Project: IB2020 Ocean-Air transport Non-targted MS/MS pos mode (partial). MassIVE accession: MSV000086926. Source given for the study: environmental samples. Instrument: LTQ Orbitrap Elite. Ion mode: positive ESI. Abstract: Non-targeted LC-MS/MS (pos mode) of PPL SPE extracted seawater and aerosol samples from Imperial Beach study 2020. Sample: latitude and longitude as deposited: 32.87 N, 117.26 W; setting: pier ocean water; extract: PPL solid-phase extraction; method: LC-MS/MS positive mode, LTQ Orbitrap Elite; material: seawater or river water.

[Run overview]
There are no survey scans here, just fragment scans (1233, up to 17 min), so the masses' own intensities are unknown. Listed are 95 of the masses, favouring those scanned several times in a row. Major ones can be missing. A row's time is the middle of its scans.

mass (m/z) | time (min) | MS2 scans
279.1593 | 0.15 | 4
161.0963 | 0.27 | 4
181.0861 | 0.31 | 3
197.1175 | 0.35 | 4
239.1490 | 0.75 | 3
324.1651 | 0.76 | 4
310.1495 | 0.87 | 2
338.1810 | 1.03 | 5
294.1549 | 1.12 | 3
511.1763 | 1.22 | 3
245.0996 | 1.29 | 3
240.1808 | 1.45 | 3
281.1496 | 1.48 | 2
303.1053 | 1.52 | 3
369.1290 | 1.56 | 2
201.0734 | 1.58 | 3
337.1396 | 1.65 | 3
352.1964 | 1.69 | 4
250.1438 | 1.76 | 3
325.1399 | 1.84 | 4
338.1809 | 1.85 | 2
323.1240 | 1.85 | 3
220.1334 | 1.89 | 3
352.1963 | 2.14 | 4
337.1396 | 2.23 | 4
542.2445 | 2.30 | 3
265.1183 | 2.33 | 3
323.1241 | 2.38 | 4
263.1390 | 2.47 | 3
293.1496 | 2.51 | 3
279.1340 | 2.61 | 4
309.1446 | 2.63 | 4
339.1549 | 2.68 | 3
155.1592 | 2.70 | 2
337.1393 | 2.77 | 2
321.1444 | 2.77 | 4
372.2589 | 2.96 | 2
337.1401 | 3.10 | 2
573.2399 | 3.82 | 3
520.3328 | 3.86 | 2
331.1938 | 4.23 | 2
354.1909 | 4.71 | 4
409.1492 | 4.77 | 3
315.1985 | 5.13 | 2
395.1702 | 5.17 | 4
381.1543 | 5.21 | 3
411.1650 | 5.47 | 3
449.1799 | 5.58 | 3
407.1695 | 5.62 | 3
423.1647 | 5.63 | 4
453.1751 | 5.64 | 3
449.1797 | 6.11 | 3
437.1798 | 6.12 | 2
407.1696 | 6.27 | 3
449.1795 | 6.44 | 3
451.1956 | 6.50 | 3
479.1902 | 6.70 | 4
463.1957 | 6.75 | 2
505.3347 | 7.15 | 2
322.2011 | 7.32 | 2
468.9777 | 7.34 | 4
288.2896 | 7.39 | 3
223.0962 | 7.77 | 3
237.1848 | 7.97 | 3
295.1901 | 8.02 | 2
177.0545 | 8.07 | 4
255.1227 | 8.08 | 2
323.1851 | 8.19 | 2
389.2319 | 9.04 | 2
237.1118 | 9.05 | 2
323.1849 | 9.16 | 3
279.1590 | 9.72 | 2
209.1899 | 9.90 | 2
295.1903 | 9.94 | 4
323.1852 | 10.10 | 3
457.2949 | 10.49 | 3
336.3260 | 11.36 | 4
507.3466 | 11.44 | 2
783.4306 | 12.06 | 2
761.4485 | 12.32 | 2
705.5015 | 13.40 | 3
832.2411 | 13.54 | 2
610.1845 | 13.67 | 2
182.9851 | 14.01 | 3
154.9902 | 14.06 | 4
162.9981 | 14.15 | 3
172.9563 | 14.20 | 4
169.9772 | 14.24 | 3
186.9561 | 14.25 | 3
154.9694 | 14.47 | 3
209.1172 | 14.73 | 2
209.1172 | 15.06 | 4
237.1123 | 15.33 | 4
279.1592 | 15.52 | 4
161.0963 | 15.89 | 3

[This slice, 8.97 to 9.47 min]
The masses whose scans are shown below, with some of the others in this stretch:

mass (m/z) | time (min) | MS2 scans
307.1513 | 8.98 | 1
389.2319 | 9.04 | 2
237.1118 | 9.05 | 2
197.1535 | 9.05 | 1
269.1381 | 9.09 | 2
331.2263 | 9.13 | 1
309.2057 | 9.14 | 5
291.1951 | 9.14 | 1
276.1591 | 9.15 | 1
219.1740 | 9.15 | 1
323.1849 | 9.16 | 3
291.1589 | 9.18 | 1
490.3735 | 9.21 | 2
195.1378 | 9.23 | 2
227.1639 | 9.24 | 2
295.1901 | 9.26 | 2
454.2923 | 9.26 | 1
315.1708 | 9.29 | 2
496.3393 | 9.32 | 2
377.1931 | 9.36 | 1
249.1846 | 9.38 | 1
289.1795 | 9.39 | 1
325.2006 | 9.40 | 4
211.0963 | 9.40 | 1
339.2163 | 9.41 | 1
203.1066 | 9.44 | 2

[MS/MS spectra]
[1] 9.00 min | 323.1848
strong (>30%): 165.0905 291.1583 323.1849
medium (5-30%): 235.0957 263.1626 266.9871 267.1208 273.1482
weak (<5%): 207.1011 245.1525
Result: C18H27O5+; most likely C18H26O5 as [M+H]+. No structure assigned. (p = 0.90).
Peaks:
m/z 165.0905 C10H13O2+ (loss of C8H14O3)
m/z 207.1011 C12H15O3+ (loss of C6H12O2)
m/z 235.0957 C13H15O4+ (loss of C5H12O)
m/z 245.1525 C16H21O2+ (loss of C2H6O3)
m/z 263.1626 C16H23O3+ (loss of C2H4O2)
m/z 267.1208 C14H19O5+ (loss of C4H8)
m/z 273.1482 C17H21O3+
m/z 291.1583 C17H23O4+ (loss of CH4O)
m/z 323.1849 C18H27O5+ (precursor)

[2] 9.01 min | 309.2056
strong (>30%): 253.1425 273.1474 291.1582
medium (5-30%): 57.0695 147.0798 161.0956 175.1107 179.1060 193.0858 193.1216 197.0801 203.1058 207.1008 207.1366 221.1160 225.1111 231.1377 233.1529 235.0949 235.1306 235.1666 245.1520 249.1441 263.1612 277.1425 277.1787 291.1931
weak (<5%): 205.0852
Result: The ion is C18H29O4+. This scan alone may not settle the call.

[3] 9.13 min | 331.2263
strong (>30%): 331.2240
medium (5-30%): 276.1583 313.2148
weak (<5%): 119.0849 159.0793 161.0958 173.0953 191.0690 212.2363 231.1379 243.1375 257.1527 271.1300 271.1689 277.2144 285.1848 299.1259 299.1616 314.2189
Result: Ion formula probably C21H31O3+. This spectrum alone may not be enough to confirm it. (p = 0.63).
Peaks:
m/z 119.0849 C9H11+
m/z 159.0793 C11H11O+ (loss of C10H20O2)
m/z 161.0958 C11H13O+ (loss of C10H18O2)
m/z 173.0953 C12H13O+ (loss of C9H18O2)
m/z 191.0690 C11H11O3+ (loss of C10H20)
m/z 231.1379 C15H19O2+ (loss of C6H12O)
m/z 243.1375 C16H19O2+ (loss of C5H12O)
m/z 257.1527 C17H21O2+ (loss of C4H10O)
m/z 271.1689 C18H23O2+ (loss of C3H8O)
m/z 277.2144 C18H29O2+ (loss of C3H2O)
m/z 285.1848 C19H25O2+ (loss of C2H6O)
m/z 313.2148 C21H29O2+ (loss of H2O)
m/z 331.2240 C21H31O3+ (precursor)

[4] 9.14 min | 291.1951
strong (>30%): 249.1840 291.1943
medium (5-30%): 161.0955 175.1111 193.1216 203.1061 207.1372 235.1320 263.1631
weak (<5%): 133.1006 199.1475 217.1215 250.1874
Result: The ion is C18H27O3+. This scan alone may not settle the call. (p = 0.96).
Peaks:
m/z 133.1006 C10H13+ (loss of C8H14O3)
m/z 161.0955 C11H13O+ (loss of C7H14O2)
m/z 175.1111 C12H15O+ (loss of C6H12O2)
m/z 193.1216 C12H17O2+ (loss of C6H10O)
m/z 199.1475 C15H19+ (loss of C3H8O3)
m/z 203.1061 C13H15O2+ (loss of C5H12O)
m/z 207.1372 C13H19O2+ (loss of C5H8O)
m/z 217.1215 C14H17O2+ (loss of C4H10O)
m/z 235.1320 C14H19O3+ (loss of C4H8)
m/z 249.1840 C16H25O2+ (loss of C2H2O)
m/z 263.1631 C16H23O3+ (loss of C2H4)
m/z 291.1943 C18H27O3+ (precursor)

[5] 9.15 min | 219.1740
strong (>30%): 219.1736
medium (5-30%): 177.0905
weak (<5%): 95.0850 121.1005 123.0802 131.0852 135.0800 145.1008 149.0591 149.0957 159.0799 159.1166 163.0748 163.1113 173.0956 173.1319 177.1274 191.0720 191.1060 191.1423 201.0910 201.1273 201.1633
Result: The ion is C15H23O+.

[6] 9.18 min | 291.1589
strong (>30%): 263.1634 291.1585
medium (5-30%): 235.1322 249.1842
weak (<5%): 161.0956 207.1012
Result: The ion is C17H23O4+. (p = 0.99).
Peaks:
m/z 161.0956 C11H13O+ (loss of C6H10O3)
m/z 207.1012 C12H15O3+ (loss of C5H8O)
m/z 235.1322 C14H19O3+ (loss of C3H4O)
m/z 263.1634 C16H23O3+ (loss of CO)
m/z 291.1585 C17H23O4+ (precursor)

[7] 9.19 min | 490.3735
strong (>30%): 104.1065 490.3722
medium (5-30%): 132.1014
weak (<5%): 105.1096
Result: Likely LDGCC 16:0, CCCCCCCCCCCCCCCC(=O)OCC(O)COC(OCC[N+](C)(C)C)C(=O)[O-] or a close isomer (C26H51NO7, [M+H]+). (p = 0.84).
Peaks:
m/z 104.1065 C5H14NO+
m/z 132.1014 C6H14NO2+
m/z 490.3722 C26H52NO7+ (precursor)

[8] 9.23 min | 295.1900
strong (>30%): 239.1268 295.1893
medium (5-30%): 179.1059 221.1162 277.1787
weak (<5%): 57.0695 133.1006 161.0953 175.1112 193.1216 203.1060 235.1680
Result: C17H27O4+; most likely C17H26O4 as [M+H]+. No structure assigned. (p = 0.84).
Peaks:
m/z 57.0695 C4H9+
m/z 133.1006 C10H13+ (loss of C7H14O4)
m/z 161.0953 C11H13O+ (loss of C6H14O3)
m/z 175.1112 C12H15O+ (loss of C5H12O3)
m/z 179.1059 C11H15O2+ (loss of C6H12O2)
m/z 193.1216 C12H17O2+ (loss of C5H10O2)
m/z 221.1162 C13H17O3+ (loss of C4H10O)
m/z 235.1680 C15H23O2+ (loss of C2H4O2)
m/z 239.1268 C13H19O4+ (loss of C4H8)
m/z 277.1787 C17H25O3+ (loss of H2O)
m/z 295.1893 C17H27O4+ (precursor)
Chance of each structure for C17H26O4 [M+H]+:
CC(C)COC(=O)C1C2CC3C1OC(=O)C3(C)C2C(C)C (0.05)
CC(C)COC(=O)C1C2CC3C(C(=O)OC31C)C2C(C)C (0.04)
CC(C)CC12CCC3C(C)CCC4CC(=O)OC(O1)C43O2 (0.04)
not listed (0.87)

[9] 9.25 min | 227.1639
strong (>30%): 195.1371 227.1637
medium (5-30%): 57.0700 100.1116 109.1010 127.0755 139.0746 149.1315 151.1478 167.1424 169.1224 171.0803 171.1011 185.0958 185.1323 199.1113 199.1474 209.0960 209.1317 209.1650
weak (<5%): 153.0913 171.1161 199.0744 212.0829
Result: C13H23O3+; most likely C13H22O3 as [M+H]+. No structure assigned. (p = 0.95).
Peaks:
m/z 57.0700 C4H9+ (loss of C9H14O3)
m/z 109.1010 C8H13+ (loss of C5H10O3)
m/z 127.0755 C7H11O2+ (loss of C6H12O)
m/z 139.0746 C8H11O2+ (loss of C5H12O)
m/z 149.1315 C11H17+ (loss of C2H6O3)
m/z 151.1478 C11H19+ (loss of C2H4O3)
m/z 153.0913 C9H13O2+ (loss of C4H10O)
m/z 167.1424 C11H19O+ (loss of C2H4O2)
m/z 169.1224 C10H17O2+ (loss of C3H6O)
m/z 171.1011 C9H15O3+ (loss of C4H8)
m/z 195.1371 C12H19O2+ (loss of CH4O)
m/z 227.1637 C13H23O3+ (precursor)

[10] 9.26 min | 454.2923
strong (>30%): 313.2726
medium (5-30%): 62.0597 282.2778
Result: Level 3: LPE 16:0 | C21H44NO7P | [M+H]+.
Peaks:
m/z 62.0597 C2H8NO+
m/z 282.2778 C18H36NO+ (loss of C3H9O6P)
m/z 313.2726 C19H37O3+ (loss of C2H8NO4P)

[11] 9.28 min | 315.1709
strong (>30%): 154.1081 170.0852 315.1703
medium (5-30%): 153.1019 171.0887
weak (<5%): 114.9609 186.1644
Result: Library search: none. Formula: undetermined. Low-mass fragments fit 154.1081 C6H12N5+, 153.1019 C8H13N2O+.

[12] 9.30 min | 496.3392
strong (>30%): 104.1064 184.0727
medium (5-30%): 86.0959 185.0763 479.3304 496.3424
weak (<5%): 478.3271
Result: lysophosphatidylcholine; LPC 16:0; C24H50NO7P; [M+H]+. The spectrum gives chain length, not branching or attachment site.
Peaks:
m/z 86.0959 C5H12N+
m/z 104.1064 C5H14NO+
m/z 184.0727 C5H15NO4P+
m/z 478.3271 C24H49NO6P+ (loss of H2O)
m/z 496.3424 C24H51NO7P+ (precursor)

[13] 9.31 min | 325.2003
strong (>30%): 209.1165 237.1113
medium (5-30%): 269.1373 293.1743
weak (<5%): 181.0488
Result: C18H29O5+; most likely C18H28O5 as [M+H]+. No structure assigned. (p = 0.83).
Peaks:
m/z 181.0488 C9H9O4+ (loss of C9H20O)
m/z 209.1165 C12H17O3+ (loss of C6H12O2)
m/z 237.1113 C13H17O4+ (loss of C5H12O)
m/z 269.1373 C14H21O5+ (loss of C4H8)
m/z 293.1743 C17H25O4+ (loss of CH4O)

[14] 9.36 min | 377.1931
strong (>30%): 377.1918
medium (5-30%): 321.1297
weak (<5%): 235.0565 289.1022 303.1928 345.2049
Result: The ion is C19H30NaO6+. (p = 0.94).
Peaks:
m/z 235.0565 C10H12NaO5+ (loss of C9H18O)
m/z 303.1928 C17H28NaO3+ (loss of C2H2O3)
m/z 321.1297 C15H22NaO6+ (loss of C4H8)
m/z 377.1918 C19H30NaO6+ (precursor)

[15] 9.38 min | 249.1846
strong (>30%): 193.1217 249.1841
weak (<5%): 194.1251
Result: Likely 3',5'-Bis(tert-butyl)-4'-hydroxyacetophenone, CC(=O)c1cc(C(C)(C)C)c(O)c(C(C)(C)C)c1 (C16H24O2, [M+H]+). (p = 0.86).
Peaks:
m/z 193.1217 C12H17O2+ (loss of C4H8)
m/z 249.1841 C16H25O2+ (precursor)
Chance of each structure for C16H24O2 [M+H]+:
3',5'-Bis(tert-butyl)-4'-hydroxyacetophenone, CC(=O)c1cc(C(C)(C)C)c(O)c(C(C)(C)C)c1 (0.86)
1-(3,5-dibutyl-4-hydroxyphenyl)ethanone, CCCCc1cc(C(C)=O)cc(CCCC)c1O (0.04)
not listed (0.10)

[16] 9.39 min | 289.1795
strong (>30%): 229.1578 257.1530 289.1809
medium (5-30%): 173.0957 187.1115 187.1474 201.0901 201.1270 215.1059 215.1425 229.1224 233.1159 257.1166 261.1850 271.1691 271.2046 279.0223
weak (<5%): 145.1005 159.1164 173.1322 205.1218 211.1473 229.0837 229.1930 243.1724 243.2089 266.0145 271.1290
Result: The ion is C18H25O3+. (p = 0.98).
Peaks:
m/z 145.1005 C11H13+ (loss of C7H12O3)
m/z 159.1164 C12H15+ (loss of C6H10O3)
m/z 173.0957 C12H13O+ (loss of C6H12O2)
m/z 173.1322 C13H17+ (loss of C5H8O3)
m/z 187.1115 C13H15O+ (loss of C5H10O2)
m/z 187.1474 C14H19+ (loss of C4H6O3)
m/z 201.0901 C13H13O2+ (loss of C5H12O)
m/z 201.1270 C14H17O+ (loss of C4H8O2)
m/z 205.1218 C13H17O2+ (loss of C5H8O)
m/z 211.1473 C16H19+ (loss of C2H6O3)
m/z 215.1059 C14H15O2+ (loss of C4H10O)
m/z 215.1425 C15H19O+ (loss of C3H6O2)
m/z 229.1224 C15H17O2+ (loss of C3H8O)
m/z 229.1578 C16H21O+ (loss of C2H4O2)
m/z 233.1159 C14H17O3+ (loss of C4H8)
m/z 243.1724 C17H23O+ (loss of CH2O2)
m/z 257.1530 C17H21O2+ (loss of CH4O)
m/z 271.1691 C18H23O2+ (loss of H2O)
m/z 289.1809 C18H25O3+ (precursor)

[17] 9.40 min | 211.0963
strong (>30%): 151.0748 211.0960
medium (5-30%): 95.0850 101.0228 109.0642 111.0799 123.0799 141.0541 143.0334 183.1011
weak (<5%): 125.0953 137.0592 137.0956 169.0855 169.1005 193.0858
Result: The ion is C11H15O4+. (p = 1.00).
Peaks:
m/z 95.0850 C7H11+ (loss of C4H4O4)
m/z 101.0228 C4H5O3+ (loss of C7H10O)
m/z 109.0642 C7H9O+ (loss of C4H6O3)
m/z 111.0799 C7H11O+ (loss of C4H4O3)
m/z 123.0799 C8H11O+ (loss of C3H4O3)
m/z 125.0953 C8H13O+ (loss of C3H2O3)
m/z 137.0592 C8H9O2+ (loss of C3H6O2)
m/z 137.0956 C9H13O+ (loss of C2H2O3)
m/z 141.0541 C7H9O3+ (loss of C4H6O)
m/z 143.0334 C6H7O4+ (loss of C5H8)
m/z 151.0748 C9H11O2+ (loss of C2H4O2)
m/z 169.0855 C9H13O3+ (loss of C2H2O)
m/z 183.1011 C10H15O3+ (loss of CO)
m/z 193.0858 C11H13O3+ (loss of H2O)
m/z 211.0960 C11H15O4+ (precursor)

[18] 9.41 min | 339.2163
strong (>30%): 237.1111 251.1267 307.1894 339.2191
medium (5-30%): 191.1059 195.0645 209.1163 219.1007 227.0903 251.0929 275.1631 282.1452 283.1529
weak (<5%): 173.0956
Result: C19H31O5+; most likely C19H30O5 as [M+H]+. No structure assigned. This scan alone may not settle the call. (p = 0.90).
Peaks:
m/z 173.0956 C12H13O+
m/z 191.1059 C12H15O2+ (loss of C7H16O3)
m/z 195.0645 C10H11O4+ (loss of C9H20O)
m/z 209.1163 C12H17O3+ (loss of C7H14O2)
m/z 227.0903 C11H15O5+ (loss of C8H16)
m/z 237.1111 C13H17O4+ (loss of C6H14O)
m/z 251.1267 C14H19O4+ (loss of C5H12O)
m/z 275.1631 C17H23O3+
m/z 282.1452 C15H22O5+•
m/z 283.1529 C15H23O5+ (loss of C4H8)
m/z 307.1894 C18H27O4+ (loss of CH4O)
m/z 339.2191 C19H31O5+ (precursor)

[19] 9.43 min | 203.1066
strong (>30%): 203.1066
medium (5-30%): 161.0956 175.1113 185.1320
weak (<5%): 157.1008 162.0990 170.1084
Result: The ion is C13H15O2+. (p = 1.00).
Peaks:
m/z 157.1008 C12H13+ (loss of CH2O2)
m/z 161.0956 C11H13O+ (loss of C2H2O)
m/z 175.1113 C12H15O+ (loss of CO)
m/z 203.1066 C13H15O2+ (precursor)

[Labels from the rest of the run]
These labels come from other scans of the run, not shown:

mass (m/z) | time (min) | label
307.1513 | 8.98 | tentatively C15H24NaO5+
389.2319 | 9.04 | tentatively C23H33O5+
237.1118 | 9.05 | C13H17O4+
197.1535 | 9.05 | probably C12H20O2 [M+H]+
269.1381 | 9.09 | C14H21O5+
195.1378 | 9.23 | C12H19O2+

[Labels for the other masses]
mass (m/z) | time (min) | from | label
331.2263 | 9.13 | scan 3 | tentatively C21H31O3+
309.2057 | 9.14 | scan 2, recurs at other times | probably C18H29O4+ (perhaps background, or a peak's tail)
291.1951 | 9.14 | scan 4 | probably C18H27O3+
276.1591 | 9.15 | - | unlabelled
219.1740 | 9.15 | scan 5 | probably C15H23O+
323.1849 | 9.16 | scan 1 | probably C18H26O5 [M+H]+
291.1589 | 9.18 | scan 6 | C17H23O4+
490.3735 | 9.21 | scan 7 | likely LDGCC 16:0 or an isomer, C26H51NO7 [M+H]+
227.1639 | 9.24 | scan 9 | probably C13H22O3 [M+H]+
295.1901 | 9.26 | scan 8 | probably C17H26O4 [M+H]+
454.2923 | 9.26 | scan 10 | LPE 16:0, C21H44NO7P [M+H]+
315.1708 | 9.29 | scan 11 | unlabelled
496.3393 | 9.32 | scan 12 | LPC 16:0, C24H50NO7P [M+H]+
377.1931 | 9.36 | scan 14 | C19H30NaO6+
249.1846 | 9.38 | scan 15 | likely 3',5'-Bis(tert-butyl)-4'-hydroxyacetophenone, C16H24O2 [M+H]+, usually a lab contaminant
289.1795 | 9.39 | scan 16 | C18H25O3+
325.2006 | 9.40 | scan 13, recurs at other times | probably C18H28O5 [M+H]+ (perhaps background, or a peak's tail)
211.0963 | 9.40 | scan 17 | C11H15O4+
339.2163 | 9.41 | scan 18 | probably C19H30O5 [M+H]+
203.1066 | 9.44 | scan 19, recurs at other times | C13H15O2+ (perhaps background, or a peak's tail)